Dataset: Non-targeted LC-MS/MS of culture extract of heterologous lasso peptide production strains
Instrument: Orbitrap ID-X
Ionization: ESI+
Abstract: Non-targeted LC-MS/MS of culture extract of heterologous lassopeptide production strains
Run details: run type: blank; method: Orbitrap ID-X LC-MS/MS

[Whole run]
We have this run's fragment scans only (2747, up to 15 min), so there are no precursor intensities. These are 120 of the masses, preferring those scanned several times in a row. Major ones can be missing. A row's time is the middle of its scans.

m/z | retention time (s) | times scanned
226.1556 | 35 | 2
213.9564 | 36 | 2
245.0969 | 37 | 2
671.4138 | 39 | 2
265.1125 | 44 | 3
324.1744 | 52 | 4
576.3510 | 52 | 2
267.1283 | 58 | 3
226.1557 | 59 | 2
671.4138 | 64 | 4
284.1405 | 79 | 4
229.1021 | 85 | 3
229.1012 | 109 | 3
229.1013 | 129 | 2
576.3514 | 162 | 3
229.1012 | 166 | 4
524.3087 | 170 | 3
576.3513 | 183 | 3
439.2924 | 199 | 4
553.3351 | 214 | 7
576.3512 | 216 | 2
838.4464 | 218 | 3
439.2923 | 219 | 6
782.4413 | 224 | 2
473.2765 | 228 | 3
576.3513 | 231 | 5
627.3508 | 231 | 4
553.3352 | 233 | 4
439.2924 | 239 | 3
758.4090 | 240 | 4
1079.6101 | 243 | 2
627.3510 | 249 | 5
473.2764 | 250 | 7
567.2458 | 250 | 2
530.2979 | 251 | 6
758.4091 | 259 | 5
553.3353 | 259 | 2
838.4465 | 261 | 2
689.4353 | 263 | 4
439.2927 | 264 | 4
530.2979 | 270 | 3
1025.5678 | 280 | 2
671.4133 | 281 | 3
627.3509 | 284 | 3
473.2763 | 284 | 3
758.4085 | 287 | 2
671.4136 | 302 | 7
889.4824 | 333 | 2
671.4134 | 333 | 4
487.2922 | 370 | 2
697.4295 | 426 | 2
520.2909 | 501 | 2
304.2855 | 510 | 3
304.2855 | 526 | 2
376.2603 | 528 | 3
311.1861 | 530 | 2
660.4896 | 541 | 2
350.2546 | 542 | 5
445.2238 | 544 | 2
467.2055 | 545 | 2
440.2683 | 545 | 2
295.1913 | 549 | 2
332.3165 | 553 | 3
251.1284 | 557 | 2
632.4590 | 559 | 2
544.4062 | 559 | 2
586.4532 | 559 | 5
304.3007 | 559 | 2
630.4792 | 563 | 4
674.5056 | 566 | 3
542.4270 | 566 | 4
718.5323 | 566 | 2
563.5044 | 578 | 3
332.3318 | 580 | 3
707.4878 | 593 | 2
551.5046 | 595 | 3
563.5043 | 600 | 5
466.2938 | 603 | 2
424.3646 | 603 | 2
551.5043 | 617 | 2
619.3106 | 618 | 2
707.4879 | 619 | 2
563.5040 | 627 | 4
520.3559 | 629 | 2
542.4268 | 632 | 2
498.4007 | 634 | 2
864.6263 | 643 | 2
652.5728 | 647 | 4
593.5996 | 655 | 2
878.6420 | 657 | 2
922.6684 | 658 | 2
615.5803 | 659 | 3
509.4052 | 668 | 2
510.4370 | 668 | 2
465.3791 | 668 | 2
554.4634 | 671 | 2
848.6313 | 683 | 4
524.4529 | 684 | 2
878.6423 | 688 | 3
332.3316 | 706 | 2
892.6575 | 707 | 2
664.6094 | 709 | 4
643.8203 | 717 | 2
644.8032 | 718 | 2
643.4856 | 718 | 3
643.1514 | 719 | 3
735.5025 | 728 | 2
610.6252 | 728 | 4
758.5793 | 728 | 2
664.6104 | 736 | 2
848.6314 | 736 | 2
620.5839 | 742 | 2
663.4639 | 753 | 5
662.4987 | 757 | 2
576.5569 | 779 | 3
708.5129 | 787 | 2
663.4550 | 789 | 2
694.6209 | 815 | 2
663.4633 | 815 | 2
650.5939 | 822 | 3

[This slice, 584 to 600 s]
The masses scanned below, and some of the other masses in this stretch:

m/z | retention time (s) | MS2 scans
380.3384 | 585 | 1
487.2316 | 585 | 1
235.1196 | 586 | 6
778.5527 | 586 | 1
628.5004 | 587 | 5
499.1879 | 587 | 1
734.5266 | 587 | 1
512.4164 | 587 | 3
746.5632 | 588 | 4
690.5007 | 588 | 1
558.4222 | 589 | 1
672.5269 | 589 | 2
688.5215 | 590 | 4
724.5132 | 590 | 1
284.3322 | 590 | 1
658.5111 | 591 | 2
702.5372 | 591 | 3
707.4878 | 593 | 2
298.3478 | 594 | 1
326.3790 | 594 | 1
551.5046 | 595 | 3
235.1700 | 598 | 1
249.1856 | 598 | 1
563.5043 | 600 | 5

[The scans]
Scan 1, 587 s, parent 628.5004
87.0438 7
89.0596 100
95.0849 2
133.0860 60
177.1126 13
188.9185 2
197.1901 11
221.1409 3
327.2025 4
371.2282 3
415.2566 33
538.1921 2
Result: Tentatively CCCCCCCCCCCCCCOCCOCCOCCOCCOCCOCCOCCOCCOCCO or a related isomer (C32H66O10, [M+NH4]+).
Assigned peaks:
- m/z 87.0438 C4H7O2+
- m/z 89.0596 C4H9O2+
- m/z 197.1901 C13H25O+

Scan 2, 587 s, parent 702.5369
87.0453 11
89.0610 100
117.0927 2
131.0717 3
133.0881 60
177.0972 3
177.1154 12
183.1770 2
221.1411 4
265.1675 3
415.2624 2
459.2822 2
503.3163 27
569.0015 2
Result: Best ion formula, uncertain: C35H76NO12+.

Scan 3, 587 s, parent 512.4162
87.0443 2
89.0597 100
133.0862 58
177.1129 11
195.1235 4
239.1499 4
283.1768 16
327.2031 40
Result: Ion C26H58NO8+, likely [M+NH4]+ of C26H54O8; structure open. Class: Organooxygen compounds.
Assigned peaks:
- m/z 89.0597 C4H9O2+

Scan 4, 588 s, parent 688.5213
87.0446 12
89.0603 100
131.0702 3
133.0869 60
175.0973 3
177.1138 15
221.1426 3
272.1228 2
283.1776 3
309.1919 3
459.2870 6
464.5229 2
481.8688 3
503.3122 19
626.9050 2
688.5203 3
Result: Tentatively CCCCCCCCCCCCOCCOCCOCCOCCOCCOCCOCCOCCOCCOCCOCCO or a related isomer (C34H70O12, [M+NH4]+). Class: Organooxygen compounds. A better scan would help confirm this.
Assigned peaks:
- m/z 87.0446 C4H7O2+
- m/z 89.0603 C4H9O2+
- m/z 688.5203 C34H74NO12+ precursor

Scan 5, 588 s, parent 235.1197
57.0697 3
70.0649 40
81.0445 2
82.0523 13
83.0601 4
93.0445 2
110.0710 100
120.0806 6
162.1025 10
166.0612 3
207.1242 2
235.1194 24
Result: Putatively Cyclo(his-pro) (C11H14N4O2, [M+H]+): O=C1C(Cc2cnc[nH]2)NC(=O)C2CCCN12.
Assigned peaks:
- m/z 70.0649 C4H8N+
- m/z 81.0445 C4H5N2+
- m/z 83.0601 C4H7N2+
- m/z 93.0445 C5H5N2+
- m/z 110.0710 C5H8N3+
- m/z 162.1025 C9H12N3+
- m/z 166.0612 C7H8N3O2+
- m/z 207.1242 C10H15N4O+
- m/z 235.1194 C11H15N4O2+ precursor

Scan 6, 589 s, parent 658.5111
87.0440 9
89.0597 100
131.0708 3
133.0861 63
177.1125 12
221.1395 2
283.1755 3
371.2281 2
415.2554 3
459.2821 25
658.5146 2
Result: Ion C33H72NO11+, likely [M+NH4]+ of C33H68O11; structure open.
Assigned peaks:
- m/z 87.0440 C4H7O2+
- m/z 89.0597 C4H9O2+
- m/z 658.5146 C33H72NO11+ precursor
Chance of each structure for C33H68O11 [M+NH4]+:
- C13-Alcohol-10-ethoxylate, CCCCCCCCCCCCCOCCOCCOCCOCCOCCOCCOCCOCCOCCOCCO: 0.23
- CCCCCCCCCCCC(C)OCCOCCOCCOCCOCCOCCOCCOCCOCCOCCO: 0.20
- CC(C)CCCCCCCCCCOCCOCCOCCOCCOCCOCCOCCOCCOCCOCCO: 0.05
- something else: 0.52

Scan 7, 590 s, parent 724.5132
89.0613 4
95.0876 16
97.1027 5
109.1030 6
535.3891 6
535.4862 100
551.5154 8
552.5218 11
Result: Best ion formula, uncertain: C37H75NO10P+.
Assigned peaks:
- m/z 535.4862 C31H68O4P+

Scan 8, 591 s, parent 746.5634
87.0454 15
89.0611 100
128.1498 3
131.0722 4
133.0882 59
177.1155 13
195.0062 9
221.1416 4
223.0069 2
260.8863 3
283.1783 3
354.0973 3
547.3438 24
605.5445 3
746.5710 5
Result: Best ion formula, uncertain: C37H80NO13+. A better scan would help confirm this.

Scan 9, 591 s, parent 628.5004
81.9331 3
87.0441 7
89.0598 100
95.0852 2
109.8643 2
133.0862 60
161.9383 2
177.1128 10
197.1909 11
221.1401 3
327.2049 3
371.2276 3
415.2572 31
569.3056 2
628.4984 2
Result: Tentatively CCCCCCCCCCCCCCOCCOCCOCCOCCOCCOCCOCCOCCOCCO or a related isomer (C32H66O10, [M+NH4]+).
Assigned peaks:
- m/z 87.0441 C4H7O2+
- m/z 89.0598 C4H9O2+
- m/z 197.1909 C13H25O+
- m/z 628.4984 C32H70NO10+ precursor

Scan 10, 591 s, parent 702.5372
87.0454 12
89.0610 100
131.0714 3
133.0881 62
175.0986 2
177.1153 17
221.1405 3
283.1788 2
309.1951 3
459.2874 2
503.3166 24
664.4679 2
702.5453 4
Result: Best ion formula, uncertain: C35H76NO12+.

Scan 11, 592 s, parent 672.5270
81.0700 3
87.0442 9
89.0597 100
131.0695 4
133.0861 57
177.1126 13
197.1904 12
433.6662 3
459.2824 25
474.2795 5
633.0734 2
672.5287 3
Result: Ion C34H74NO11+, likely [M+NH4]+ of C34H70O11; structure open.
Assigned peaks:
- m/z 87.0442 C4H7O2+
- m/z 89.0597 C4H9O2+
- m/z 197.1904 C13H25O+
- m/z 672.5287 C34H74NO11+ precursor
Chance of each structure for C34H70O11 [M+NH4]+:
- CCCCCCCCCCCCCCOCCOCCOCCOCCOCCOCCOCCOCCOCCOCCO: 0.28
- CCCCCCCCCCCCC(C)OCCOCCOCCOCCOCCOCCOCCOCCOCCOCCO (in silico): 0.05
- something else: 0.67

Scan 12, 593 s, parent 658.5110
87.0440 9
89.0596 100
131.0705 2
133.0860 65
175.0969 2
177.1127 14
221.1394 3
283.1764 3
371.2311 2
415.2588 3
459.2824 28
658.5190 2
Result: Ion C33H72NO11+, likely [M+NH4]+ of C33H68O11; structure open.
Assigned peaks:
- m/z 87.0440 C4H7O2+
- m/z 89.0596 C4H9O2+
Chance of each structure for C33H68O11 [M+NH4]+:
- C13-Alcohol-10-ethoxylate, CCCCCCCCCCCCCOCCOCCOCCOCCOCCOCCOCCOCCOCCOCCO: 0.23
- CCCCCCCCCCCC(C)OCCOCCOCCOCCOCCOCCOCCOCCOCCOCCO: 0.20
- CC(C)CCCCCCCCCCOCCOCCOCCOCCOCCOCCOCCOCCOCCOCCO: 0.05
- something else: 0.52

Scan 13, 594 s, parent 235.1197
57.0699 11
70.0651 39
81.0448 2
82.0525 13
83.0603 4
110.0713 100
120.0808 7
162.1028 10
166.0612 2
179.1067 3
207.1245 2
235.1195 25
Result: Level 2: Cyclo(his-pro) | C11H14N4O2 | [M+H]+ | C12CCCN1C(=O)C(Cc1cnc[nH]1)NC2=O Stereochemistry is not determined.
Assigned peaks:
- m/z 70.0651 C4H8N+
- m/z 81.0448 C4H5N2+
- m/z 83.0603 C4H7N2+
- m/z 110.0713 C5H8N3+
- m/z 162.1028 C9H12N3+
- m/z 166.0612 C7H8N3O2+
- m/z 207.1245 C10H15N4O+
- m/z 235.1195 C11H15N4O2+ precursor

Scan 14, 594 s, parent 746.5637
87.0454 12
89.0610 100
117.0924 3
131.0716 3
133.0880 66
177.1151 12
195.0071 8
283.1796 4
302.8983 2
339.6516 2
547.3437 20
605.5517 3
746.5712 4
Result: Best ion formula, uncertain: C37H80NO13+. A better scan would help confirm this.

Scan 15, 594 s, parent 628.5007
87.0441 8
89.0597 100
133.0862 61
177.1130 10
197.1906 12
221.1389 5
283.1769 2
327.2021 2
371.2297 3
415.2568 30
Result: Tentatively CCCCCCCCCCCCCCOCCOCCOCCOCCOCCOCCOCCOCCOCCO or a related isomer (C32H66O10, [M+NH4]+).
Assigned peaks:
- m/z 87.0441 C4H7O2+
- m/z 89.0597 C4H9O2+
- m/z 197.1906 C13H25O+
- m/z 221.1389 C10H21O5+

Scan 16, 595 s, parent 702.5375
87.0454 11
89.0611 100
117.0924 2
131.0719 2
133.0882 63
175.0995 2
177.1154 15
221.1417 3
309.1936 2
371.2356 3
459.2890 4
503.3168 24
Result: Best ion formula, uncertain: C35H76NO12+.

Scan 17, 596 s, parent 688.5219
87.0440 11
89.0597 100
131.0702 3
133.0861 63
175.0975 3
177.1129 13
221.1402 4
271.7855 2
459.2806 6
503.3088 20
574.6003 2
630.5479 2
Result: Ion C34H74NO12+, likely [M+NH4]+ of C34H70O12; structure open.
Assigned peaks:
- m/z 87.0440 C4H7O2+
- m/z 89.0597 C4H9O2+
- m/z 459.2806 C20H43O11+
Chance of each structure for C34H70O12 [M+NH4]+:
- CCCCCCCCCCCCOCCOCCOCCOCCOCCOCCOCCOCCOCCOCCOCCO: 0.36
- CCCCCCCCCCC(C)OCCOCCOCCOCCOCCOCCOCCOCCOCCOCCOCCO (in silico): 0.04
- something else: 0.60

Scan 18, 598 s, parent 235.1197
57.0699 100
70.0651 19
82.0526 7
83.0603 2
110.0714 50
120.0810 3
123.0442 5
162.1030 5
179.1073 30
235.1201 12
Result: Likely Cyclo(his-pro), O=C1C(Cc2cnc[nH]2)N=C(O)C2CCCN12 (C11H14N4O2, [M+H]+).
Assigned peaks:
- m/z 57.0699 C4H9+
- m/z 70.0651 C4H8N+ pyrrolinium (proline/pyrrolidine immonium)
- m/z 110.0714 C5H8N3+ histidine immonium
- m/z 123.0442 C7H7O2+
- m/z 162.1030 C9H12N3+
- m/z 235.1201 C11H15N4O2+ precursor
Chance of each structure for C11H14N4O2 [M+H]+:
- Cyclo(his-pro), O=C1C(Cc2cnc[nH]2)N=C(O)C2CCCN12: 0.79
- C=CCC1NC(=O)C(Cc2cnc[nH]2)NC1=O (in silico): 0.04
- something else: 0.17

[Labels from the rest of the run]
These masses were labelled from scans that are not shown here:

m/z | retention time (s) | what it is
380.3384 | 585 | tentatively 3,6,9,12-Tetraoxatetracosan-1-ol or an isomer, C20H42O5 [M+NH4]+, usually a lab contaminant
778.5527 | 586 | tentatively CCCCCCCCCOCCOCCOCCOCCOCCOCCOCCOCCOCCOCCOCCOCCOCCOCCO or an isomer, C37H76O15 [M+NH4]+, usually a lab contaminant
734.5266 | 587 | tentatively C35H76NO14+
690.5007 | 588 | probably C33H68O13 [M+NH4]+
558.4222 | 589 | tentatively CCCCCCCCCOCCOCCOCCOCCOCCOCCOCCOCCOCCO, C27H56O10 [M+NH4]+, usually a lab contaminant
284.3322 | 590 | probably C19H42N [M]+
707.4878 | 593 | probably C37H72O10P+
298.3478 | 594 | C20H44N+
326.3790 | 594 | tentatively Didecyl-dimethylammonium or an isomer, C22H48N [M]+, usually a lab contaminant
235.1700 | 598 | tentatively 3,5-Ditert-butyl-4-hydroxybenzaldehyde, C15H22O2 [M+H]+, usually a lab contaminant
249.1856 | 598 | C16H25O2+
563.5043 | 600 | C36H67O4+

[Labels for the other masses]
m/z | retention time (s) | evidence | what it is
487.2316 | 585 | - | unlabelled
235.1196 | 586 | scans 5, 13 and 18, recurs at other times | putatively Cyclo(his-pro), C11H14N4O2 [M+H]+ (perhaps background, or a peak's tail)
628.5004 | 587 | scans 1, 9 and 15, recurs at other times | tentatively CCCCCCCCCCCCCCOCCOCCOCCOCCOCCOCCOCCOCCOCCO or an isomer, C32H66O10 [M+NH4]+, usually a lab contaminant (perhaps background, or a peak's tail)
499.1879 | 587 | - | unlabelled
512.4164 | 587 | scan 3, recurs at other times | probably C26H54O8 [M+NH4]+ (perhaps background, or a peak's tail)
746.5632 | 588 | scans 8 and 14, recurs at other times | tentatively C37H80NO13+ (perhaps background, or a peak's tail)
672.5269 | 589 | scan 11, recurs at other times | probably C34H70O11 [M+NH4]+ (perhaps background, or a peak's tail)
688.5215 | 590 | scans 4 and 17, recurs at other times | tentatively CCCCCCCCCCCCOCCOCCOCCOCCOCCOCCOCCOCCOCCOCCOCCO or an isomer, C34H70O12 [M+NH4]+, usually a lab contaminant (perhaps background, or a peak's tail)
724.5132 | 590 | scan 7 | tentatively C37H75NO10P+
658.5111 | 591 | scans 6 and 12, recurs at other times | probably C33H68O11 [M+NH4]+ (perhaps background, or a peak's tail)
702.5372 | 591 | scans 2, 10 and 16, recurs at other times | tentatively C35H76NO12+ (perhaps background, or a peak's tail)
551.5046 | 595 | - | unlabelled